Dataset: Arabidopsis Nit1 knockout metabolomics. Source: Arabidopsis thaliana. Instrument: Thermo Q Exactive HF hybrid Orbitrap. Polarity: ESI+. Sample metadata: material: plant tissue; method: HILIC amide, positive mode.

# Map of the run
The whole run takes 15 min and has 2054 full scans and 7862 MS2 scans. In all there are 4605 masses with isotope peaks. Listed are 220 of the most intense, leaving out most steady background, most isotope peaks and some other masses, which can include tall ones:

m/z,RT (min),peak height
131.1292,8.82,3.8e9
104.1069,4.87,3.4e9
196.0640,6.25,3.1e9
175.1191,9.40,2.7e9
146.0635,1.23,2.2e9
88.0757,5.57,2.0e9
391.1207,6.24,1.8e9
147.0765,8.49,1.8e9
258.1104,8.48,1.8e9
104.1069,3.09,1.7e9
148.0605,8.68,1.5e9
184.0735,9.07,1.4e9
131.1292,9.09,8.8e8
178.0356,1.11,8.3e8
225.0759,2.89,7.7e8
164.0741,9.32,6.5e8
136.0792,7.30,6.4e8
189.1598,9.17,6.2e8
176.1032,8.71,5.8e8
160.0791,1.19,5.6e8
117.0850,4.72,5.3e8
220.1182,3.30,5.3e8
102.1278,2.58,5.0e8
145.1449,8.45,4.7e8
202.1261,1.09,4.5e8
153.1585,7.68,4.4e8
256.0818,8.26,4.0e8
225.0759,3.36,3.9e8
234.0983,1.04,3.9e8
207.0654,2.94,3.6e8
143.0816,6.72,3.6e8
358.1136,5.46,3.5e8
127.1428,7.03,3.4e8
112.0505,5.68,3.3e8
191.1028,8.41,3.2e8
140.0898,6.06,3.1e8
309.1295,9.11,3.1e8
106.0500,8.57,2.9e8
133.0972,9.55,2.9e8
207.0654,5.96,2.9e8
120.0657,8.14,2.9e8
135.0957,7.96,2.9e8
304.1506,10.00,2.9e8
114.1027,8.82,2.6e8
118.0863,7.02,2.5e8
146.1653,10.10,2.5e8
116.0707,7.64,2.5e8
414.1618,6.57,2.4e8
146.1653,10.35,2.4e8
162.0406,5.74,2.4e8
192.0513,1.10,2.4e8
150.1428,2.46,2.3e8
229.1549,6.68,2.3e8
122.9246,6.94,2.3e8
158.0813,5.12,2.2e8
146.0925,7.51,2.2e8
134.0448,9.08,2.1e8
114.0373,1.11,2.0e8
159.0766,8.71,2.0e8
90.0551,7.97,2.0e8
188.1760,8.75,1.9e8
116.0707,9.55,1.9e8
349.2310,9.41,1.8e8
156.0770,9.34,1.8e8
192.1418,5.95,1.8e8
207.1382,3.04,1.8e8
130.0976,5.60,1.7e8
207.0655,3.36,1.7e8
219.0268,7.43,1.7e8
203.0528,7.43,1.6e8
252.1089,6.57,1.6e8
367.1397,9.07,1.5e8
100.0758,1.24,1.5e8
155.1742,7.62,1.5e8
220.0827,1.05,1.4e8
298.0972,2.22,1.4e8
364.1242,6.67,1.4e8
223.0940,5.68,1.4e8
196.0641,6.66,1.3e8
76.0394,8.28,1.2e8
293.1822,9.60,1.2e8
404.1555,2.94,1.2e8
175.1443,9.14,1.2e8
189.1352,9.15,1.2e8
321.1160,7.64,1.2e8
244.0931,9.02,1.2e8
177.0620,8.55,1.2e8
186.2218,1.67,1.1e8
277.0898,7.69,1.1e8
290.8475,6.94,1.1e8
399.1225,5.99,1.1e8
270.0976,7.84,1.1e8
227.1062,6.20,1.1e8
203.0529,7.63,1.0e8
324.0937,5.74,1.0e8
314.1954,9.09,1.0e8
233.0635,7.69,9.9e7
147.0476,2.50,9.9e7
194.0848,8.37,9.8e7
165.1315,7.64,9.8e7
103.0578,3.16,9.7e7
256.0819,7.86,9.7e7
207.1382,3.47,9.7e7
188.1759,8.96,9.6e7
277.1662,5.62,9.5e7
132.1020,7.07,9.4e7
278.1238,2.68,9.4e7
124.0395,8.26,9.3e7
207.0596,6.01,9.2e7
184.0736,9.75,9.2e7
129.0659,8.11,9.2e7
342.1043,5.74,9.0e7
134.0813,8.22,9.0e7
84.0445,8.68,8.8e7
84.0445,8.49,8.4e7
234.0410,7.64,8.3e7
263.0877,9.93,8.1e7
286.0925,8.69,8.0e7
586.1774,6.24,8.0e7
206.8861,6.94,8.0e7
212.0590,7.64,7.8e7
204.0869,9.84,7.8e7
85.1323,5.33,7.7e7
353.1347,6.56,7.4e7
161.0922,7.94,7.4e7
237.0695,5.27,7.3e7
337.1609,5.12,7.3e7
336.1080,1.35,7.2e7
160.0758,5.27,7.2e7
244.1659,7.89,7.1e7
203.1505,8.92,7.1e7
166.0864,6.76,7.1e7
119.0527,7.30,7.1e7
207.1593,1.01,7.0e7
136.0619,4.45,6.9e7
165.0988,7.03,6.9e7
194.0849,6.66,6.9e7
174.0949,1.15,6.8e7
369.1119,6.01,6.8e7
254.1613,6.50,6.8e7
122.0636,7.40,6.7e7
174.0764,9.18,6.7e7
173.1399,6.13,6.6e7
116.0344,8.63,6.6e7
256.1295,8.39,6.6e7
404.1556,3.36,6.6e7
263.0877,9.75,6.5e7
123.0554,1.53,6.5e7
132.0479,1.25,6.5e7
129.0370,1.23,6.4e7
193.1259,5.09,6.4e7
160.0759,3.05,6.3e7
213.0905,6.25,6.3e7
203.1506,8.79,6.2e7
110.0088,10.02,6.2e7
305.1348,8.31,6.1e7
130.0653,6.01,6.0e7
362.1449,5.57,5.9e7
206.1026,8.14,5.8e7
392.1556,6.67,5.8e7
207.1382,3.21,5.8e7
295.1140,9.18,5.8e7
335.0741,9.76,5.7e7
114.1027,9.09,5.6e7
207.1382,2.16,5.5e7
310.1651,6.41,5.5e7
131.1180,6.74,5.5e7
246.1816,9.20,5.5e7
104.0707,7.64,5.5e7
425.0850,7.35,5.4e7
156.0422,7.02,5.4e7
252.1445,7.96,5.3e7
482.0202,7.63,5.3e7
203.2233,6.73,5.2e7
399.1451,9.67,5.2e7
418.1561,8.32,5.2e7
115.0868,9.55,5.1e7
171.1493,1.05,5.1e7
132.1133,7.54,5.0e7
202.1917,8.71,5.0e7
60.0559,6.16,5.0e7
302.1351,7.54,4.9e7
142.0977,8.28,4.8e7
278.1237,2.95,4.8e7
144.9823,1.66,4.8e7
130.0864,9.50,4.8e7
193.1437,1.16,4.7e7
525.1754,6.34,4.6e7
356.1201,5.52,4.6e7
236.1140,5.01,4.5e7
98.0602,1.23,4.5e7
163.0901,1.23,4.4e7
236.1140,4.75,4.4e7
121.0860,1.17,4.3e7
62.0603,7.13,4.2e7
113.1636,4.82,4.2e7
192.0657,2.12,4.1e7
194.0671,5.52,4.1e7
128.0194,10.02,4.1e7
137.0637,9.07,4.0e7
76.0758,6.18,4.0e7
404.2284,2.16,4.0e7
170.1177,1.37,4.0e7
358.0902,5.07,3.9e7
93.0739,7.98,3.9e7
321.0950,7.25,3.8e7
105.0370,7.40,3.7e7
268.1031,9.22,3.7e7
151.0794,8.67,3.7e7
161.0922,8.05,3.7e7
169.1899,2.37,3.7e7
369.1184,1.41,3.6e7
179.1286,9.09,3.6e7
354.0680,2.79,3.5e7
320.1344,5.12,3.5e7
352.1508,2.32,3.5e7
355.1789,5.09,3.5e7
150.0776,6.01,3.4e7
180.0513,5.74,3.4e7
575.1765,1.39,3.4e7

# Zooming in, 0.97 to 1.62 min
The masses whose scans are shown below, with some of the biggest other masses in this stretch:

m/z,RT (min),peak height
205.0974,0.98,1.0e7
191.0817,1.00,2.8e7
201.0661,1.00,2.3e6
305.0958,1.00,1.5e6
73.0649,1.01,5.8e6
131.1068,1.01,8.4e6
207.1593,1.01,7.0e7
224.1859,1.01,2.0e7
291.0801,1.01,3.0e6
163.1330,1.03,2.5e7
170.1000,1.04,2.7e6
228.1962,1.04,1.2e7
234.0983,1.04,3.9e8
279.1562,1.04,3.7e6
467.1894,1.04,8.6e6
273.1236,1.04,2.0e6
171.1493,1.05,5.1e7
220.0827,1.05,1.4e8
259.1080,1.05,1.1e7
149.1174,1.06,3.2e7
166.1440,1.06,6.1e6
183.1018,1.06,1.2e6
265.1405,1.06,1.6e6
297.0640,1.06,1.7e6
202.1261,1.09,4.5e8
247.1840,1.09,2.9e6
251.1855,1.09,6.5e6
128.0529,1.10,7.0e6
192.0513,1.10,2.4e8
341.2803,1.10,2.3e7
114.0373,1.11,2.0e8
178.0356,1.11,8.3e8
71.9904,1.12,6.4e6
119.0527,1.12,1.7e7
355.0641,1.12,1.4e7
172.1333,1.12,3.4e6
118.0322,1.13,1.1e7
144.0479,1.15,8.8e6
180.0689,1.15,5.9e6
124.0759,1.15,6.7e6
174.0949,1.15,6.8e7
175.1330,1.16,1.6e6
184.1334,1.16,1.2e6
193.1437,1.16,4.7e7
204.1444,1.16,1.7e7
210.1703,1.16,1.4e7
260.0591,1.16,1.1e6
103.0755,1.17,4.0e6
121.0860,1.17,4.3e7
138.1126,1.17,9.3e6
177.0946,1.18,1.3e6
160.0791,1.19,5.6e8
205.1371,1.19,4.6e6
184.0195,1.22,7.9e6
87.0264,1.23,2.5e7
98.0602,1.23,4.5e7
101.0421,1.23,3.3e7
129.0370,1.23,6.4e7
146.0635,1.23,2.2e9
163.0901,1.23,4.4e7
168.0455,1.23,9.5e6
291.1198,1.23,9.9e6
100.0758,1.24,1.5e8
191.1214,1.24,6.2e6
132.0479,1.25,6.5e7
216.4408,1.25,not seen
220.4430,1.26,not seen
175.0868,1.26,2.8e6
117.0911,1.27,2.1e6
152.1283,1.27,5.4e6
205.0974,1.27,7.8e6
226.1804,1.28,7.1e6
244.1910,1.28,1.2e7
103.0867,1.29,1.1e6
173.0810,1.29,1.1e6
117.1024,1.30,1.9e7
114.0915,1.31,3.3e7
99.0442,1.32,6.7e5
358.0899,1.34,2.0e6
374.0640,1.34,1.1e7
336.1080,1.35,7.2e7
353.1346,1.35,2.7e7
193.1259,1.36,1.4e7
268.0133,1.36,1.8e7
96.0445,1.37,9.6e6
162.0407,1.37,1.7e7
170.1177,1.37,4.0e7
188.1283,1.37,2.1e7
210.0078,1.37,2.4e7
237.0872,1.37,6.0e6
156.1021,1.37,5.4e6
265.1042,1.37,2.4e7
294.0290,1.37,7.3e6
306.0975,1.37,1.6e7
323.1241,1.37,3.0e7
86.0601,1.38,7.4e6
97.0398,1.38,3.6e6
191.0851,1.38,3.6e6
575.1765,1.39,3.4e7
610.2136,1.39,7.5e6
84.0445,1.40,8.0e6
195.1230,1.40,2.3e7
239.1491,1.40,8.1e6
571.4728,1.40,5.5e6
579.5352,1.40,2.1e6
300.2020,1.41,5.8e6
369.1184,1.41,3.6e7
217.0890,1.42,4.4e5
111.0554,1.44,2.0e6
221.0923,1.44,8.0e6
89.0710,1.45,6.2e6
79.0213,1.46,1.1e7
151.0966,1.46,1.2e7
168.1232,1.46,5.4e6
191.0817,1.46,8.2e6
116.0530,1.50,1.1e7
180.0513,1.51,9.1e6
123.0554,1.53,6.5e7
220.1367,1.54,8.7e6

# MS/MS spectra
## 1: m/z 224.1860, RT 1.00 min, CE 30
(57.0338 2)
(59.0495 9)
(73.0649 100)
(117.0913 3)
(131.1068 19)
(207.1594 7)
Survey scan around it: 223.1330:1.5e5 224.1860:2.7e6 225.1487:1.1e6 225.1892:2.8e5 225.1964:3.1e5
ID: C10H26NO4+; most likely C10H22O4 as [M+NH4]+. No structure assigned. Likely class: Organooxygen compounds.
Assigned peaks: 207.1594 C10H23O4+ (loss of NH3) | 131.1068 C7H15O2+ | 73.0649 C4H9O+ | 59.0495 C3H7O+
Possible structures for C10H22O4 [M+NH4]+ (probability): COCC(C)OCC(C)OCC(C)O 0.25 | something else 0.75

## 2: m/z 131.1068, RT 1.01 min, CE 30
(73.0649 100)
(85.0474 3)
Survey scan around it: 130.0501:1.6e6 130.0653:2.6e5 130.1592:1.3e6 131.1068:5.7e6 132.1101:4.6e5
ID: Elutes with scan 1, which has this ion among its fragments, so it may be a piece broken off in the ion source. From this scan alone: Ion formula C7H15O2+; adduct and structure open.
Assigned peaks: 73.0649 C4H9O+ (loss of C3H6O)

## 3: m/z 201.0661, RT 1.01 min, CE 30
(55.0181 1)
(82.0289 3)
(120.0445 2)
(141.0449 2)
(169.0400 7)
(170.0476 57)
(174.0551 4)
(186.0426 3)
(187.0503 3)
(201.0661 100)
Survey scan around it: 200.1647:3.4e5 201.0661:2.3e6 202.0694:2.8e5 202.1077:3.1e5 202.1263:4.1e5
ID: Ion formula C11H9N2O2+; adduct and structure open.
Assigned peaks: 201.0661 C11H9N2O2+ precursor | 187.0503 C10H7N2O2+ (loss of CH2) | 174.0551 C10H8NO2+ (loss of HCN) | 170.0476 C10H6N2O+• | 82.0289 C4H4NO+

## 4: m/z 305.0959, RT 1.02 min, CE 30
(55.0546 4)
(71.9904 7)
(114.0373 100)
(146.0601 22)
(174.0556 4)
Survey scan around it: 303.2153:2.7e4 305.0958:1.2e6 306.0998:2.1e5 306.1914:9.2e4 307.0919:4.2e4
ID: C15H17N2O3S+; most likely C15H16N2O3S as [M+H]+. No structure assigned.
Assigned peaks: 146.0601 C9H8NO+ | 114.0373 C5H8NS+ | 71.9904 C2H2NS+ | 55.0546 C4H7+
Possible structures for C15H16N2O3S [M+H]+ (probability): O=C(Cc1c[nH]c2ccc(O)cc12)OCCCCN=C=S (in silico) 0.15 | something else 0.85

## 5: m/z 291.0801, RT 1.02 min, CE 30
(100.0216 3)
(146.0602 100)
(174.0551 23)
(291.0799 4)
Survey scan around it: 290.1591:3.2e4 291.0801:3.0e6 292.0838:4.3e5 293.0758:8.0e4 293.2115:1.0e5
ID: C14H15N2O3S+; most likely C14H14N2O3S as [M+H]+. No structure assigned.
Assigned peaks: 291.0799 C14H15N2O3S+ precursor | 174.0551 C10H8NO2+ | 146.0602 C9H8NO+

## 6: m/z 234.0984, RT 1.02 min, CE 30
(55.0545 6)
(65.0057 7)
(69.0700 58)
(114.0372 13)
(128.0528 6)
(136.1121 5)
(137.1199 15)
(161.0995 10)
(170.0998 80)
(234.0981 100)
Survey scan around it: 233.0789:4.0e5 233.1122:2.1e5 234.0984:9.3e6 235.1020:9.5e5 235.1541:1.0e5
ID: Ion formula C10H20NOS2+; adduct and structure open.
Assigned peaks: 234.0981 C10H20NOS2+ precursor | 170.0998 C9H16NS+ (loss of CH4OS) | 161.0995 C8H17OS+ (loss of C2H3NS) | 136.1121 C9H14N+ | 128.0528 C6H10NS+ | 114.0372 C5H8NS+ | 69.0700 C5H9+ | 65.0057 CH5OS+ | 55.0545 C4H7+

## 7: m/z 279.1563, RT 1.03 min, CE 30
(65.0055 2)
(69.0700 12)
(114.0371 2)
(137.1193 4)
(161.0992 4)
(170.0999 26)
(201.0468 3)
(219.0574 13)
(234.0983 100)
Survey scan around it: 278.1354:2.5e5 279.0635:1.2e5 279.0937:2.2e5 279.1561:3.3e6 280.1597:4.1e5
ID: Formula only (level 4): C12H26N2OS2, [M+H]+.
Assigned peaks: 234.0983 C10H20NOS2+ (loss of C2H7N) | 170.0999 C9H16NS+ | 69.0700 C5H9+

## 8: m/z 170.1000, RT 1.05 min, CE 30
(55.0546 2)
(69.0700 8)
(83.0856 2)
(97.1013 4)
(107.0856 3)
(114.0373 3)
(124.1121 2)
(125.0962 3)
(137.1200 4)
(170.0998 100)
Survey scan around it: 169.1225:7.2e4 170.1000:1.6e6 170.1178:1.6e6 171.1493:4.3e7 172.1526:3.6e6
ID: Comes out with scan 7, which has this ion among its fragments, so it may be a piece broken off in the ion source. Without that clue: Ion formula C9H16NS+; adduct and structure open. Possibly formed in the source.
Assigned peaks: 170.0998 C9H16NS+ precursor | 124.1121 C8H14N+ (loss of CH2S) | 114.0373 C5H8NS+ (loss of C4H8) | 107.0856 C8H11+ (loss of CH5NS) | 97.1013 C7H13+ (loss of C2H3NS) | 83.0856 C6H11+ (loss of C3H5NS) | 69.0700 C5H9+ | 55.0546 C4H7+

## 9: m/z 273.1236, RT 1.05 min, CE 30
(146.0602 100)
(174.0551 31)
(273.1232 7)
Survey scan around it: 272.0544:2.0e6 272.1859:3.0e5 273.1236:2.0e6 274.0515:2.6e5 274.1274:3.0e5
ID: Ion formula C15H17N2O3+; adduct and structure open.
Assigned peaks: 273.1232 C15H17N2O3+ precursor | 174.0551 C10H8NO2+ (loss of C5H9NO) | 146.0602 C9H8NO+
Possible structures for C15H16N2O3 [M+H]+ (probability): 6-amino-3-(2-oxo-2-pyrrolidin-1-ylethyl)chromen-2-one, Nc1ccc2oc(=O)c(CC(=O)N3CCCC3)cc2c1 0.14 | something else 0.86

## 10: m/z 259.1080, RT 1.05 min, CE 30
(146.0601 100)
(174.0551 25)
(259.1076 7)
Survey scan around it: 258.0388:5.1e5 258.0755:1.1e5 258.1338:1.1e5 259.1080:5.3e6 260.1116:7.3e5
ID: [M+H]+ of C14H14N2O3; best candidate, uncertain: 4-(quinoline-2-carbonylamino)butanoic acid, O=C(O)CCCNC(=O)c1ccc2ccccc2n1.
Assigned peaks: 259.1076 C14H15N2O3+ precursor | 174.0551 C10H8NO2+ (loss of C4H7NO) | 146.0601 C9H8NO+
Possible structures for C14H14N2O3 [M+H]+ (probability): 4-(quinoline-2-carbonylamino)butanoic acid, O=C(O)CCCNC(=O)c1ccc2ccccc2n1 0.51 | something else 0.49

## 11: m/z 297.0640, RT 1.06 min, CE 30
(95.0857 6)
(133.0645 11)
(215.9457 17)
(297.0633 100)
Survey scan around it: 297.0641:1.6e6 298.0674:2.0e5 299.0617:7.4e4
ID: Elutes with scan 10, and the two masses fit one molecule, C14H14N2O3, as [M+H]+ there and [M+K]+ here. The ion is then C14H14KN2O3+.
Assigned peaks: 297.0633 C14H14KN2O3+ precursor | 133.0645 C9H9O+ | 95.0857 C7H11+

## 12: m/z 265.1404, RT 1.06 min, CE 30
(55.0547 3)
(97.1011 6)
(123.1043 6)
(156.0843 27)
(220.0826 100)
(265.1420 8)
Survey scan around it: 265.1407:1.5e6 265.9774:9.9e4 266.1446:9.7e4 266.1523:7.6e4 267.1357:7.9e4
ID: Ion formula C11H25N2OS2+; adduct and structure open. This ion alone may not settle the call.
Assigned peaks: 265.1420 C11H25N2OS2+ precursor | 220.0826 C9H18NOS2+ (loss of C2H7N) | 156.0843 C8H14NS+ | 97.1011 C7H13+

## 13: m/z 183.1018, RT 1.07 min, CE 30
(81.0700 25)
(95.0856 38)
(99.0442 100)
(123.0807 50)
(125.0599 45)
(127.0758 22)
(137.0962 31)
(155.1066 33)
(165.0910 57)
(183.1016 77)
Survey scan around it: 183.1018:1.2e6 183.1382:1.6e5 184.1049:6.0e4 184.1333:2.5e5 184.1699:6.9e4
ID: Ion formula C10H15O3+; adduct and structure open.
Assigned peaks: 183.1016 C10H15O3+ precursor | 165.0910 C10H13O2+ (loss of H2O) | 155.1066 C9H15O2+ (loss of CO) | 137.0962 C9H13O+ (loss of CH2O2) | 127.0758 C7H11O2+ (loss of C3H4O) | 125.0599 C7H9O2+ (loss of C3H6O) | 123.0807 C8H11O+ (loss of C2H4O2) | 99.0442 C5H7O2+ (loss of C5H8O) | 95.0856 C7H11+ (loss of C3H4O3) | 81.0700 C6H9+

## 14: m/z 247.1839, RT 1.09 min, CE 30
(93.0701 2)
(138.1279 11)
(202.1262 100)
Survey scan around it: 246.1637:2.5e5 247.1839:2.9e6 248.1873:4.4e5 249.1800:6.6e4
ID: Ion formula C12H27N2OS+; adduct and structure open.
Assigned peaks: 202.1262 C10H20NOS+ (loss of C2H7N) | 138.1279 C9H16N+

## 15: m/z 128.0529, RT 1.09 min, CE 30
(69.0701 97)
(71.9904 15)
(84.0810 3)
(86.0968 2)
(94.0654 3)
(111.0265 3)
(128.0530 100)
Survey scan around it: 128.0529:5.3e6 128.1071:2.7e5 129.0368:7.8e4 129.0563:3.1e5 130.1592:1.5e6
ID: Ion formula C6H10NS+; adduct and structure open. Likely class: Isothiocyanates.
Assigned peaks: 128.0530 C6H10NS+ precursor | 71.9904 C2H2NS+ (loss of C4H8) | 69.0701 C5H9+ (loss of CHNS)

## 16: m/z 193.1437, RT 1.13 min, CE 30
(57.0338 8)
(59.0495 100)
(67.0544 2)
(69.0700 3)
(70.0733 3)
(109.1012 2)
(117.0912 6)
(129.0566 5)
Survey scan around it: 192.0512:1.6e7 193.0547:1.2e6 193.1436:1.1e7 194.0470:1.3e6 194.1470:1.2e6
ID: Ion formula C9H21O4+; adduct and structure open. Likely class: Organooxygen compounds.
Assigned peaks: 117.0912 C6H13O2+ (loss of C3H8O2) | 59.0495 C3H7O+ | 57.0338 C3H5O+

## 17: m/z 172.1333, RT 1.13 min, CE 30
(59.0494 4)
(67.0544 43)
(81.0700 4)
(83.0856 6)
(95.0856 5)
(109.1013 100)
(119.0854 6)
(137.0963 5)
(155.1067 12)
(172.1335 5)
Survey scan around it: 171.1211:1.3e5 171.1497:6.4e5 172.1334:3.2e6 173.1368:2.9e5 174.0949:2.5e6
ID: Ion formula C9H18NO2+; adduct and structure open.
Assigned peaks: 172.1335 C9H18NO2+ precursor | 155.1067 C9H15O2+ (loss of NH3) | 137.0963 C9H13O+ (loss of H2O + NH3) | 119.0854 C9H11+ (loss of 2 H2O + NH3) | 109.1013 C8H13+ (loss of CH5NO2) | 95.0856 C7H11+ (loss of C2H7NO2) | 83.0856 C6H11+ (loss of C3H7NO2) | 67.0544 C5H7+

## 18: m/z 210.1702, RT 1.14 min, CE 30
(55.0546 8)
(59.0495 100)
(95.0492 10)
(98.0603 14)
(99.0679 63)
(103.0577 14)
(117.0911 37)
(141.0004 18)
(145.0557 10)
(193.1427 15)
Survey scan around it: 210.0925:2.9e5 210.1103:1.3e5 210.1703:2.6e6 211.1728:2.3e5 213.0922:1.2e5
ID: Ion formula C9H24NO4+; adduct and structure open. Likely class: Organooxygen compounds.
Assigned peaks: 193.1427 C9H21O4+ (loss of NH3) | 117.0911 C6H13O2+ | 95.0492 C6H7O+ | 59.0495 C3H7O+ | 55.0546 C4H7+

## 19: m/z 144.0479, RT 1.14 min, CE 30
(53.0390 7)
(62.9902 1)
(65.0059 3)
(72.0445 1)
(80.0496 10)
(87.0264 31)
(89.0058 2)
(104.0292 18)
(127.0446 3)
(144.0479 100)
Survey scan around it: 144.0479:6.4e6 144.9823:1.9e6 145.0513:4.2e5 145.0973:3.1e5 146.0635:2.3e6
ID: Ion formula C6H10NOS+; adduct and structure open.
Assigned peaks: 144.0479 C6H10NOS+ precursor | 89.0058 C3H5OS+ (loss of C3H5N) | 87.0264 C4H7S+ (loss of C2H3NO) | 80.0496 C5H6N+ (loss of CH4OS) | 65.0059 CH5OS+ (loss of C5H5N) | 53.0390 C4H5+ (loss of C2H5NOS)

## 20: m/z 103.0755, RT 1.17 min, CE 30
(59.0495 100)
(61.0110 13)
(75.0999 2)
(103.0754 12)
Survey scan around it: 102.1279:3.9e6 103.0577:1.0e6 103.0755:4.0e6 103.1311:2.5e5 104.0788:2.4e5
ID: Ion formula C5H11O2+; adduct and structure open.
Assigned peaks: 103.0754 C5H11O2+ precursor | 59.0495 C3H7O+ (loss of C2H4O)
Possible structures (probability): 2,4-Dimethyl-1,3-dioxolane, CC1COC(C)O1 as [M+H]+ 0.17 | 2,2-dimethyl-1,3-dioxolane, CC1(C)OCCO1 as [M+H]+ 0.04 | 2-(2-Methoxyethoxy)ethanol, COCCOCCO as [M+H-H2O]+ 0.03 | something else 0.76

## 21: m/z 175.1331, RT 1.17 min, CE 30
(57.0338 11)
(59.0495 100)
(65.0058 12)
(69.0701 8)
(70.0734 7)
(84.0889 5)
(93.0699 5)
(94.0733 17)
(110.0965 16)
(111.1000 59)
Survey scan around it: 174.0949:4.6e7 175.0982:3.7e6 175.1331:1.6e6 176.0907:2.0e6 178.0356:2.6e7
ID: C9H19O3+; most likely C9H18O3 as [M+H]+. No structure assigned.
Assigned peaks: 93.0699 C7H9+ | 69.0701 C5H9+ | 59.0495 C3H7O+ | 57.0338 C3H5O+

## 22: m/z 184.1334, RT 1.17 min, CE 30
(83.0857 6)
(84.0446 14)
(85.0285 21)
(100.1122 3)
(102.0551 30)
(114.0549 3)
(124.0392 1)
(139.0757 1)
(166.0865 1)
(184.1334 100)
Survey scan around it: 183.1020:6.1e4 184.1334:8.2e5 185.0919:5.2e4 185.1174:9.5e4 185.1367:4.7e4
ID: Ion formula C10H18NO2+; adduct and structure open.
Assigned peaks: 184.1334 C10H18NO2+ precursor | 114.0549 C5H8NO2+ (loss of C5H10) | 102.0551 C4H8NO2+ (loss of C6H10) | 100.1122 C6H14N+ (loss of C4H4O2) | 85.0285 C4H5O2+ (loss of C6H13N) | 84.0446 C4H6NO+ | 83.0857 C6H11+

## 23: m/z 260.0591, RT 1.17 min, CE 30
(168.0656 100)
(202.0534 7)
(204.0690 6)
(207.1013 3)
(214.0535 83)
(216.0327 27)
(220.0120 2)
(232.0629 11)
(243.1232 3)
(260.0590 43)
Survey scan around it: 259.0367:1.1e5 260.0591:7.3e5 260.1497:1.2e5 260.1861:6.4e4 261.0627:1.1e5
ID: Ion formula C10H14NO5S+; adduct and structure open. Likely class: Carboxylic acids and derivatives.
Assigned peaks: 260.0590 C10H14NO5S+ precursor | 216.0327 C8H10NO4S+ (loss of C2H4O) | 214.0535 C9H12NO3S+ (loss of CH2O2) | 204.0690 C8H14NO3S+ (loss of C2O2) | 202.0534 C8H12NO3S+ (loss of C2H2O2) | 168.0656 C8H10NO3+ (loss of C2H4O2S)

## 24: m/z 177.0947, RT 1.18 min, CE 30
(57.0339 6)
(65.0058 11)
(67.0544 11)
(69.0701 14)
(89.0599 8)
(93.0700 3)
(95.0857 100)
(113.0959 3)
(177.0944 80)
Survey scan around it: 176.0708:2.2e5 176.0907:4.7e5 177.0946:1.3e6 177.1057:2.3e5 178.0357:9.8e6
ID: C8H17O2S+; most likely C8H16O2S as [M+H]+. No structure assigned.
Assigned peaks: 177.0944 C8H17O2S+ precursor | 95.0857 C7H11+ | 69.0701 C5H9+ | 67.0544 C5H7+ | 65.0058 CH5OS+ | 57.0339 C3H5O+

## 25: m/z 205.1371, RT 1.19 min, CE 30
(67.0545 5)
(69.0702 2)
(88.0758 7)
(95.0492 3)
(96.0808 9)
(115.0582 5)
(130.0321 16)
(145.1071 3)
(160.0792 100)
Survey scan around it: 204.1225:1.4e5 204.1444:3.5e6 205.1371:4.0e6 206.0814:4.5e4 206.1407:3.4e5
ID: Tentative composition C9H21N2OS+.
Assigned peaks: 160.0792 C7H14NOS+ (loss of C2H7N) | 115.0582 C6H11S+ (loss of C3H10N2O) | 96.0808 C6H10N+ | 88.0758 C4H10NO+ | 67.0545 C5H7+

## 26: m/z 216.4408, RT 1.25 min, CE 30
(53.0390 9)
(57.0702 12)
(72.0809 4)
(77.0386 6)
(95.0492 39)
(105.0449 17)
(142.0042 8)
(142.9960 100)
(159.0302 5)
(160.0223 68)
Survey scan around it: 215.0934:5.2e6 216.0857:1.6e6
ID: No confident match or formula.

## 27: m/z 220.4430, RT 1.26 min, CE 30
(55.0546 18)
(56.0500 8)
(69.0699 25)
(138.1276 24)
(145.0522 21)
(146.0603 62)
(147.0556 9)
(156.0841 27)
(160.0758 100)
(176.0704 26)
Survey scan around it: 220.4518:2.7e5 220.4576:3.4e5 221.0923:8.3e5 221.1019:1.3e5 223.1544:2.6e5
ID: Not annotated.

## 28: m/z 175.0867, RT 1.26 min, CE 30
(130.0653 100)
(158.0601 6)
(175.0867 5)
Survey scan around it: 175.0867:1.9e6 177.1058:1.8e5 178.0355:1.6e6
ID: C10H11N2O+; most likely C10H10N2O as [M+H]+. No structure assigned. Likely class: Indoles and derivatives.
Assigned peaks: 175.0867 C10H11N2O+ precursor | 158.0601 C10H8NO+ (loss of NH3) | 130.0653 C9H8N+ (loss of CH3NO)

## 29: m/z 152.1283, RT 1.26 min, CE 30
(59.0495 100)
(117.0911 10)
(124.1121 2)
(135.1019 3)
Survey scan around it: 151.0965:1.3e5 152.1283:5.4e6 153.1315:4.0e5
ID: C6H18NO3+; most likely C6H14O3 as [M+NH4]+. No structure assigned. Likely class: Organooxygen compounds.
Assigned peaks: 117.0911 C6H13O2+ (loss of H2O + NH3) | 59.0495 C3H7O+
Possible structures for C6H14O3 [M+NH4]+ (probability): poly(propylene glycol) macromolecule, CC(O)COC(C)CO 0.12 | 1,1'-oxydi-2-propanol, CC(O)COCC(C)O 0.12 | 3-(3-hydroxypropoxy)propan-1-ol, OCCCOCCCO 0.04 | something else 0.72

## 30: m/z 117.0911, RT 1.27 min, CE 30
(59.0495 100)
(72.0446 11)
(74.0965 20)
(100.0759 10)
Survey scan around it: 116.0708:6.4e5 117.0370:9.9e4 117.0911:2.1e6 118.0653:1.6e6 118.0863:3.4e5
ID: Comes out with scan 29, and the two masses fit one molecule, C6H14O3, as [M+NH4]+ there and [M+H-H2O]+ here. The ion is then C6H13O2+.
Assigned peaks: 59.0495 C3H7O+ (loss of C3H6O)

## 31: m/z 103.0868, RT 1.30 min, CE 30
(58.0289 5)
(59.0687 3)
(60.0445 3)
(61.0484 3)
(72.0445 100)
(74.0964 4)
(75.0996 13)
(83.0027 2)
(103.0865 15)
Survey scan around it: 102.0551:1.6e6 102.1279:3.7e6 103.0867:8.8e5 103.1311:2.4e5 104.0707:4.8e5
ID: C4H11N2O+; most likely C4H10N2O as [M+H]+. No structure assigned. Likely class: Organic carbonic acids and derivatives.
Assigned peaks: 103.0865 C4H11N2O+ precursor | 72.0445 C3H6NO+ (loss of CH5N) | 58.0289 C2H4NO+ (loss of C2H7N)
Possible structures for C4H10N2O [M+H]+ (probability): Trimethylurea, CNC(=O)N(C)C 0.22 | something else 0.78

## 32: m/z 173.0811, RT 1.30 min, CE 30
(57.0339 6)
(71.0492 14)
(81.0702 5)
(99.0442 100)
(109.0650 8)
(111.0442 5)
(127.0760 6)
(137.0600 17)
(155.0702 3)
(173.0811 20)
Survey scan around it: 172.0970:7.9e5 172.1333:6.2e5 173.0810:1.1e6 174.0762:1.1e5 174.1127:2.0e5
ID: Ion formula C8H13O4+; adduct and structure open.
Assigned peaks: 173.0811 C8H13O4+ precursor | 137.0600 C8H9O2+ (loss of 2 H2O) | 127.0760 C7H11O2+ (loss of CH2O2) | 111.0442 C6H7O2+ (loss of C2H6O2) | 109.0650 C7H9O+ (loss of CH2O2 + H2O) | 99.0442 C5H7O2+ (loss of C3H6O2) | 81.0702 C6H9+ (loss of C2H4O4) | 71.0492 C4H7O+ | 57.0339 C3H5O+

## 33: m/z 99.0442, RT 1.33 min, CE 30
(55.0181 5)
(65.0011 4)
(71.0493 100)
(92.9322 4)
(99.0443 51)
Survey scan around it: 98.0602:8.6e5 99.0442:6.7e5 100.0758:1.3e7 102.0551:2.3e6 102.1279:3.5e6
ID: Ion formula C5H7O2+; adduct and structure open.
Assigned peaks: 99.0443 C5H7O2+ precursor | 71.0493 C4H7O+ (loss of CO) | 55.0181 C3H3O+ (loss of C2H4O)

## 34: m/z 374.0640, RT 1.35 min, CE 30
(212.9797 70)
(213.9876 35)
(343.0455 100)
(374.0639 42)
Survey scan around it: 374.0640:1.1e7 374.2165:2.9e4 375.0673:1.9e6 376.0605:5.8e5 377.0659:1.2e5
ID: Ion formula C16H17KNO7+; adduct and structure open. This ion alone may not settle the call.
Assigned peaks: 374.0639 C16H17KNO7+ precursor | 343.0455 C15H14KNO6+• | 212.9797 C6H6KO6+

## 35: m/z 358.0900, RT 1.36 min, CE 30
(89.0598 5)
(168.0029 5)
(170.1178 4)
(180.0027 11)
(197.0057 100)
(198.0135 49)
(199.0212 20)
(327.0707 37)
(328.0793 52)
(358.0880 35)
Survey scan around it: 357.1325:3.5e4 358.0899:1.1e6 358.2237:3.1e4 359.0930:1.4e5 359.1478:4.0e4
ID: Comes out with scan 34, and together they fit one molecule, C16H17NO7, as [M+K]+ there and [M+Na]+ here. The ion is then C16H17NNaO7+.
Assigned peaks: 358.0880 C16H17NNaO7+ precursor | 328.0793 C15H15NNaO6+ (loss of CH2O) | 327.0707 C15H14NNaO6+• | 199.0212 C6H8NaO6+ | 197.0057 C6H6NaO6+ | 180.0027 C6H5NaO5+• | 89.0598 C4H9O2+

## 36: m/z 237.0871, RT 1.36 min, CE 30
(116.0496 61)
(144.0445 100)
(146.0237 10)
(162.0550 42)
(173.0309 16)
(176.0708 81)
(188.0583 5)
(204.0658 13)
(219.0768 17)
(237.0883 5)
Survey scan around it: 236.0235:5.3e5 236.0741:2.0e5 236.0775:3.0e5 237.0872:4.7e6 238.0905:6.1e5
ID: C11H13N2O4+; most likely C11H12N2O4 as [M+H]+. No structure assigned.
Assigned peaks: 237.0883 C11H13N2O4+ precursor | 219.0768 C11H11N2O3+ (loss of H2O) | 176.0708 C10H10NO2+ (loss of CH3NO2) | 162.0550 C9H8NO2+ (loss of C2H5NO2) | 144.0445 C9H6NO+ (loss of C2H7NO3) | 116.0496 C8H6N+
Possible structures for C11H12N2O4 [M+H]+ (probability): 2-[(3S)-2,3-dihydroxy-4-methoxyindol-3-yl]acetamide, COc1cccc2c1C(O)(CC(N)=O)C(O)=N2 0.18 | CON1C(=O)C(O)(CC(N)=O)c2ccccc21 (in silico) 0.06 | something else 0.76

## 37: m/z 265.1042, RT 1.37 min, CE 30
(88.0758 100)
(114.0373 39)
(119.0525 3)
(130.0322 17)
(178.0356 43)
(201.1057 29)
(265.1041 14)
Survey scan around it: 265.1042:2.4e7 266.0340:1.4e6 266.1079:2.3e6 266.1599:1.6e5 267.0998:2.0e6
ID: C10H21N2O2S2+; most likely C10H20N2O2S2 as [M+H]+. No structure assigned. Likely class: Oxazinanes.
Assigned peaks: 265.1041 C10H21N2O2S2+ precursor | 201.1057 C9H17N2OS+ (loss of CH4OS) | 178.0356 C6H12NOS2+ (loss of C4H9NO) | 130.0322 C5H8NOS+ | 114.0373 C5H8NS+ | 88.0758 C4H10NO+
Possible structures for C10H20N2O2S2 [M+H]+ (probability): N-(4-methylsulfinylbutyl)morpholine-4-carbothioamide, CS(=O)CCCCNC(=S)N1CCOCC1 0.19 | something else 0.81

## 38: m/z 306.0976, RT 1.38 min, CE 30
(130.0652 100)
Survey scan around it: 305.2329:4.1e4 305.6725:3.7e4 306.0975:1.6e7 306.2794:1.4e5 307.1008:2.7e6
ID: Ion formula C15H16NO6+; adduct and structure open. This ion alone may not settle the call.
Assigned peaks: 130.0652 C9H8N+

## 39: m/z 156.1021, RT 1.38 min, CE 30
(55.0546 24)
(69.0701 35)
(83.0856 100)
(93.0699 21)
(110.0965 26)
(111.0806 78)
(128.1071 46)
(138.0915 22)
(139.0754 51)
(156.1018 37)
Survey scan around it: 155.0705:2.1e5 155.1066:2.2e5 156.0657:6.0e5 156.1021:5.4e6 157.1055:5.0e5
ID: Ion formula C8H14NO2+; adduct and structure open.
Assigned peaks: 156.1018 C8H14NO2+ precursor | 139.0754 C8H11O2+ (loss of NH3) | 138.0915 C8H12NO+ (loss of H2O) | 128.1071 C7H14NO+ (loss of CO) | 111.0806 C7H11O+ (loss of CH3NO) | 110.0965 C7H12N+ (loss of CH2O2) | 93.0699 C7H9+ (loss of CH5NO2) | 83.0856 C6H11+ (loss of C2H3NO2) | 69.0701 C5H9+ (loss of C3H5NO2) | 55.0546 C4H7+

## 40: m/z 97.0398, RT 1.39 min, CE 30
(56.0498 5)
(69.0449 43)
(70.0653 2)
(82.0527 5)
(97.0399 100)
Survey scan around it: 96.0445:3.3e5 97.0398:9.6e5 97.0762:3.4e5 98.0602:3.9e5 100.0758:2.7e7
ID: C4H5N2O+; most likely C4H4N2O as [M+H]+. No structure assigned.
Assigned peaks: 97.0399 C4H5N2O+ precursor | 69.0449 C3H5N2+ (loss of CO)
Possible structures for C4H4N2O [M+H]+ (probability): 1H-imidazole-5-carbaldehyde, O=Cc1cnc[nH]1 0.49 | something else 0.51

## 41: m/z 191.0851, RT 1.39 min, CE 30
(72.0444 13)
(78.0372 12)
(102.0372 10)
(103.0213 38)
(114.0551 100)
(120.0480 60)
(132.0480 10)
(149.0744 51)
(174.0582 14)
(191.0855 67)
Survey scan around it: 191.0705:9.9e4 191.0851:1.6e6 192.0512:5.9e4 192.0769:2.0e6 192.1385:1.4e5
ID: Ion formula C7H15N2O2S+; adduct and structure open. Likely class: Carboxylic acids and derivatives.
Assigned peaks: 191.0855 C7H15N2O2S+ precursor | 174.0582 C7H12NO2S+ (loss of NH3) | 149.0744 C5H13N2OS+ (loss of C2H2O) | 132.0480 C5H10NOS+ (loss of C2H5NO) | 120.0480 C4H10NOS+ (loss of C3H5NO) | 114.0551 C5H8NO2+ (loss of C2H7NS) | 103.0213 C4H7OS+ (loss of C3H8N2O) | 102.0372 C4H8NS+ (loss of C3H7NO2) | 78.0372 C2H8NS+ | 72.0444 C3H6NO+

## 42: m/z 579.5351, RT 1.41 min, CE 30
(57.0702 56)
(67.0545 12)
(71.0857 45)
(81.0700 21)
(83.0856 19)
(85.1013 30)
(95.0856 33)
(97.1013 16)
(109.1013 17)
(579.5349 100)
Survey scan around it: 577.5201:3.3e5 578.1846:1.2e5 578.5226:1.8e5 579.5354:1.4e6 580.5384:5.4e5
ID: C37H71O4+; most likely C37H72O5 as [M+H-H2O]+. No structure assigned. Likely class: Glycerolipids.
Assigned peaks: 579.5349 C37H71O4+ precursor | 109.1013 C8H13+ | 97.1013 C7H13+ | 95.0856 C7H11+ | 85.1013 C6H13+ | 83.0856 C6H11+ | 81.0700 C6H9+ | 71.0857 C5H11+ | 67.0545 C5H7+ | 57.0702 C4H9+

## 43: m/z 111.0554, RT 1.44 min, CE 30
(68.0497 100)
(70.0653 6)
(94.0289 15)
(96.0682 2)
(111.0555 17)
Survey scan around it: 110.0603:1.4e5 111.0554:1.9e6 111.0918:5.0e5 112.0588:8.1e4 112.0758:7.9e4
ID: C5H7N2O+; most likely C5H6N2O as [M+H]+. No structure assigned.
Assigned peaks: 111.0555 C5H7N2O+ precursor | 94.0289 C5H4NO+ (loss of NH3) | 68.0497 C4H6N+ (loss of HNCO)
Possible structures for C5H6N2O [M+H]+ (probability): 2,4-diazabicyclo[3.2.0]hept-6-en-3-one, O=C1NC2C=CC2N1 0.09 | 1H-Pyrrole-2-carboxamide, NC(=O)c1ccc[nH]1 0.07 | 1,3-dihydro-1,3-diazepin-2-one, O=C1NC=CC=CN1 0.06 | pyrrole-1-carboxamide, NC(=O)n1cccc1 0.05 | 4-methylidene-1H-pyrimidin-2-one, C=C1C=CNC(=O)N1 0.05 | something else 0.68

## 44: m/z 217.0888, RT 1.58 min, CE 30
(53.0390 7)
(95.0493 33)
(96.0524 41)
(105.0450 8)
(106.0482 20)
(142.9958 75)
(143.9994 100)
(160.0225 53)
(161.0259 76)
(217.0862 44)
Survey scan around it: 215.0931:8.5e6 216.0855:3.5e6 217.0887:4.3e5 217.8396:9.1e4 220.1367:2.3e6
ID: Reads as magnesium adduct ion (MgC4H16N3O4Na+).

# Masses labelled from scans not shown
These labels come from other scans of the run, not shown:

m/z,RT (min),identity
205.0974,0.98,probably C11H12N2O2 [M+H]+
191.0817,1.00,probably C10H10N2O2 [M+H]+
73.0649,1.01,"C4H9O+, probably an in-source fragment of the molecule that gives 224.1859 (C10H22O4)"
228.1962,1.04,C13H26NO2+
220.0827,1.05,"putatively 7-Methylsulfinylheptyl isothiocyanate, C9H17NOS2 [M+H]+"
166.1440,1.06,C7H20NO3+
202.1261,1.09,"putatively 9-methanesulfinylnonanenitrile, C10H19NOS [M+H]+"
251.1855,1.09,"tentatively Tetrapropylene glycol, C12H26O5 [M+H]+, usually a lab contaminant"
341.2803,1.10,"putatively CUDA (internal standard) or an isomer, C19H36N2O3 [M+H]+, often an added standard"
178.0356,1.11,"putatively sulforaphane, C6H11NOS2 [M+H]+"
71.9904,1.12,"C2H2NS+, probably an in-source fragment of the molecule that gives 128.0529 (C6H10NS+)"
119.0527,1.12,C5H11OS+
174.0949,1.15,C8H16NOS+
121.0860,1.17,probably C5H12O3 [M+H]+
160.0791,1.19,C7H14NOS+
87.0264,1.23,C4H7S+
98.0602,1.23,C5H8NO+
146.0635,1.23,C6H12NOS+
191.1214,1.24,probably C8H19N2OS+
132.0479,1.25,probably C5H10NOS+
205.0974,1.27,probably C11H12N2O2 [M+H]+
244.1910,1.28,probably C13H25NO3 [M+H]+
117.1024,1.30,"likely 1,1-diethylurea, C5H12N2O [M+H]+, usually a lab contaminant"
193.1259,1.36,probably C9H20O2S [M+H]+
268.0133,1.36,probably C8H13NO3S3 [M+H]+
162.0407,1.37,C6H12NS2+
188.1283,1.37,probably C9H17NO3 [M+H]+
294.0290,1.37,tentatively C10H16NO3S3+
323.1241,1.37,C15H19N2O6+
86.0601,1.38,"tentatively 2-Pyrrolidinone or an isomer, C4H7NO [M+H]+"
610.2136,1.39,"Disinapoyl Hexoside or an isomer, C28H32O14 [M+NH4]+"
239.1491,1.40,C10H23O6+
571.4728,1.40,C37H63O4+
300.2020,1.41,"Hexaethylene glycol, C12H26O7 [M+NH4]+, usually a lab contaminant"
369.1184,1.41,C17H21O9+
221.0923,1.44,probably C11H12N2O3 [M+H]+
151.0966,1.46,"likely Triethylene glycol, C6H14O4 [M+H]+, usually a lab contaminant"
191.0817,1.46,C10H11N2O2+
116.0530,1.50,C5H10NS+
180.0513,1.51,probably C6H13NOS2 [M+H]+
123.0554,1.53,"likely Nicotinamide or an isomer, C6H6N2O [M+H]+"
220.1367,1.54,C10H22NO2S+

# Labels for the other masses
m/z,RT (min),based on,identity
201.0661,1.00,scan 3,C11H9N2O2+
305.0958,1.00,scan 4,probably C15H16N2O3S [M+H]+
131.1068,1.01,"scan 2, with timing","C7H15O2+, probably an in-source fragment of the molecule that gives 224.1859 (C10H22O4)"
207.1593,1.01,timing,probably [M+H]+ of the molecule that gives 224.1859 (C10H22O4)
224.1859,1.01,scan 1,probably C10H22O4 [M+NH4]+
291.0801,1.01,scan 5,probably C14H14N2O3S [M+H]+
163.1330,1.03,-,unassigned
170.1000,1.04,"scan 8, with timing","C9H16NS+, probably an in-source fragment of the molecule that gives 279.1562 (C12H26N2OS2)"
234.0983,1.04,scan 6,C10H20NOS2+
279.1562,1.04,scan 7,probably C12H26N2OS2 [M+H]+
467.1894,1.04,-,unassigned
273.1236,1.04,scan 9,C15H17N2O3+
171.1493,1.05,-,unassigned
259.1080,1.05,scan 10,"tentatively 4-(quinoline-2-carbonylamino)butanoic acid, C14H14N2O3 [M+H]+"
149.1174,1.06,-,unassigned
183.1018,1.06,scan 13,C10H15O3+
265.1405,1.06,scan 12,probably C11H25N2OS2+
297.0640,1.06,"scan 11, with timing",probably [M+K]+ of the molecule that gives 259.1080 (tentatively 4-(quinoline-2-carbonylamino)butanoic acid)
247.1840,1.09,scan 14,C12H27N2OS+
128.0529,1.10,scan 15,C6H10NS+
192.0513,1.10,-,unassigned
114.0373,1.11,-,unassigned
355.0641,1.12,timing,probably [2M+H]+ of the molecule that gives 178.0356 (putatively sulforaphane)
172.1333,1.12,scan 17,C9H18NO2+
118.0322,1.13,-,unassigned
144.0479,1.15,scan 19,C6H10NOS+
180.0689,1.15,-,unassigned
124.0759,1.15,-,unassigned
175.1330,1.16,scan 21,probably C9H18O3 [M+H]+
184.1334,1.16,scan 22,C10H18NO2+
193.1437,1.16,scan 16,C9H21O4+
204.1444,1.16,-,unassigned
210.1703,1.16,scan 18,C9H24NO4+
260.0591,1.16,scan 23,C10H14NO5S+
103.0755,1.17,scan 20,C5H11O2+
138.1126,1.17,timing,probably [M+NH4]+ of the molecule that gives 121.0860 (C5H12O3)
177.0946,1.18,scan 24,probably C8H16O2S [M+H]+
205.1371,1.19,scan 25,tentatively C9H21N2OS+
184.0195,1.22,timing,probably [M+K]+ of the molecule that gives 146.0635 (C6H11NOS)
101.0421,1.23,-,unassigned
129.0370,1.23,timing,probably [M+H-NH3]+ of the molecule that gives 146.0635 (C6H11NOS)
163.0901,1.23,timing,probably [M+NH4]+ of the molecule that gives 146.0635 (C6H11NOS)
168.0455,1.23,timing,probably [M+Na]+ of the molecule that gives 146.0635 (C6H11NOS)
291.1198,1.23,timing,probably [2M+H]+ of the molecule that gives 146.0635 (C6H11NOS)
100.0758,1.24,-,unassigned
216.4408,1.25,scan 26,unassigned
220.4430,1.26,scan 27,unassigned
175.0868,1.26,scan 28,probably C10H10N2O [M+H]+
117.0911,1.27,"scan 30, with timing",probably [M+H-H2O]+ of the molecule that gives 152.1283 (C6H14O3)
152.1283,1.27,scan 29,probably C6H14O3 [M+NH4]+
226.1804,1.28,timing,probably [M+H-H2O]+ of the molecule that gives 244.1910 (C13H25NO3)
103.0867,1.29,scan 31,probably C4H10N2O [M+H]+
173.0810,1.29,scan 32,C8H13O4+
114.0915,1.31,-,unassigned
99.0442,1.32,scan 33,C5H7O2+
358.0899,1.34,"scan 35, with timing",probably [M+Na]+ of the molecule that gives 374.0640 (C16H17NO7)
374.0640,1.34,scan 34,"probably C16H17KNO7+, which with 336.1080, 358.0899 and 353.1346 fits [M+K]+ of C16H17NO7"
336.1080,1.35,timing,probably [M+H]+ of the molecule that gives 374.0640 (C16H17NO7)
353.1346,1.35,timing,probably [M+NH4]+ of the molecule that gives 374.0640 (C16H17NO7)
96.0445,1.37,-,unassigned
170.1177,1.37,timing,probably [M+H-H2O]+ of the molecule that gives 188.1283 (C9H17NO3)
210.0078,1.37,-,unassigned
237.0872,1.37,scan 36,probably C11H12N2O4 [M+H]+
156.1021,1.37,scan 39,C8H14NO2+
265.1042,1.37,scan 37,probably C10H20N2O2S2 [M+H]+
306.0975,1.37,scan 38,probably C15H16NO6+
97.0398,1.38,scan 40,probably C4H4N2O [M+H]+
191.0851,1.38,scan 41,C7H15N2O2S+
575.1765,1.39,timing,probably [M+H-H2O]+ of the molecule that gives 610.2136 (Disinapoyl Hexoside or an isomer)
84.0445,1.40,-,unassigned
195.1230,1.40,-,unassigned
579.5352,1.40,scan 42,probably C37H72O5 [M+H-H2O]+
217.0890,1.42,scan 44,probably a magnesium adduct ion
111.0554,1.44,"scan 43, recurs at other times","probably C5H6N2O [M+H]+ (perhaps background, or a peak's tail)"
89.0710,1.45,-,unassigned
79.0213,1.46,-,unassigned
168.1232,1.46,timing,"probably [M+NH4]+ of the molecule that gives 151.0966 (likely Triethylene glycol), usually a lab contaminant"

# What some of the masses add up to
- At 1.01 min, 4 masses probably come from one molecule, C10H22O4: 224.1859 [M+NH4]+, 207.1593 [M+H]+, 73.0649 fragment and 131.1068 fragment.
- At 1.04 min, 2 masses probably come from one molecule, C12H26N2OS2: 279.1562 [M+H]+ and 170.1000 fragment.
- At 1.05 min, 2 masses probably come from one molecule, tentatively 4-(quinoline-2-carbonylamino)butanoic acid (C14H14N2O3): 259.1080 [M+H]+ and 297.0640 [M+K]+.
- At 1.11 min, 2 masses probably come from one molecule, putatively sulforaphane (C6H11NOS2): 178.0356 [M+H]+ and 355.0641 [2M+H]+.
- At 1.17 min, 2 masses probably come from one molecule, C5H12O3: 121.0860 [M+H]+ and 138.1126 [M+NH4]+.
- At 1.23 min, 6 masses probably come from one molecule, C6H11NOS: 146.0635 [M+H]+, 168.0455 [M+Na]+, 163.0901 [M+NH4]+, 184.0195 [M+K]+, 291.1198 [2M+H]+ and 129.0370 [M+H-NH3]+.
- At 1.27 min, 2 masses probably come from one molecule, C6H14O3: 152.1283 [M+NH4]+ and 117.0911 [M+H-H2O]+.
- At 1.28 min, 2 masses probably come from one molecule, C13H25NO3: 244.1910 [M+H]+ and 226.1804 [M+H-H2O]+.
- At 1.34 min, 4 masses probably come from one molecule, C16H17NO7: 374.0640 [M+K]+, 336.1080 [M+H]+, 358.0899 [M+Na]+ and 353.1346 [M+NH4]+.
- At 1.37 min, 2 masses probably come from one molecule, C9H17NO3: 188.1283 [M+H]+ and 170.1177 [M+H-H2O]+.
- At 1.39 min, 2 masses probably come from one molecule, Disinapoyl Hexoside or an isomer (C28H32O14): 610.2136 [M+NH4]+ and 575.1765 [M+H-H2O]+.
- At 1.46 min, 2 masses probably come from one molecule, likely Triethylene glycol (C6H14O4), usually a lab contaminant: 151.0966 [M+H]+ and 168.1232 [M+NH4]+.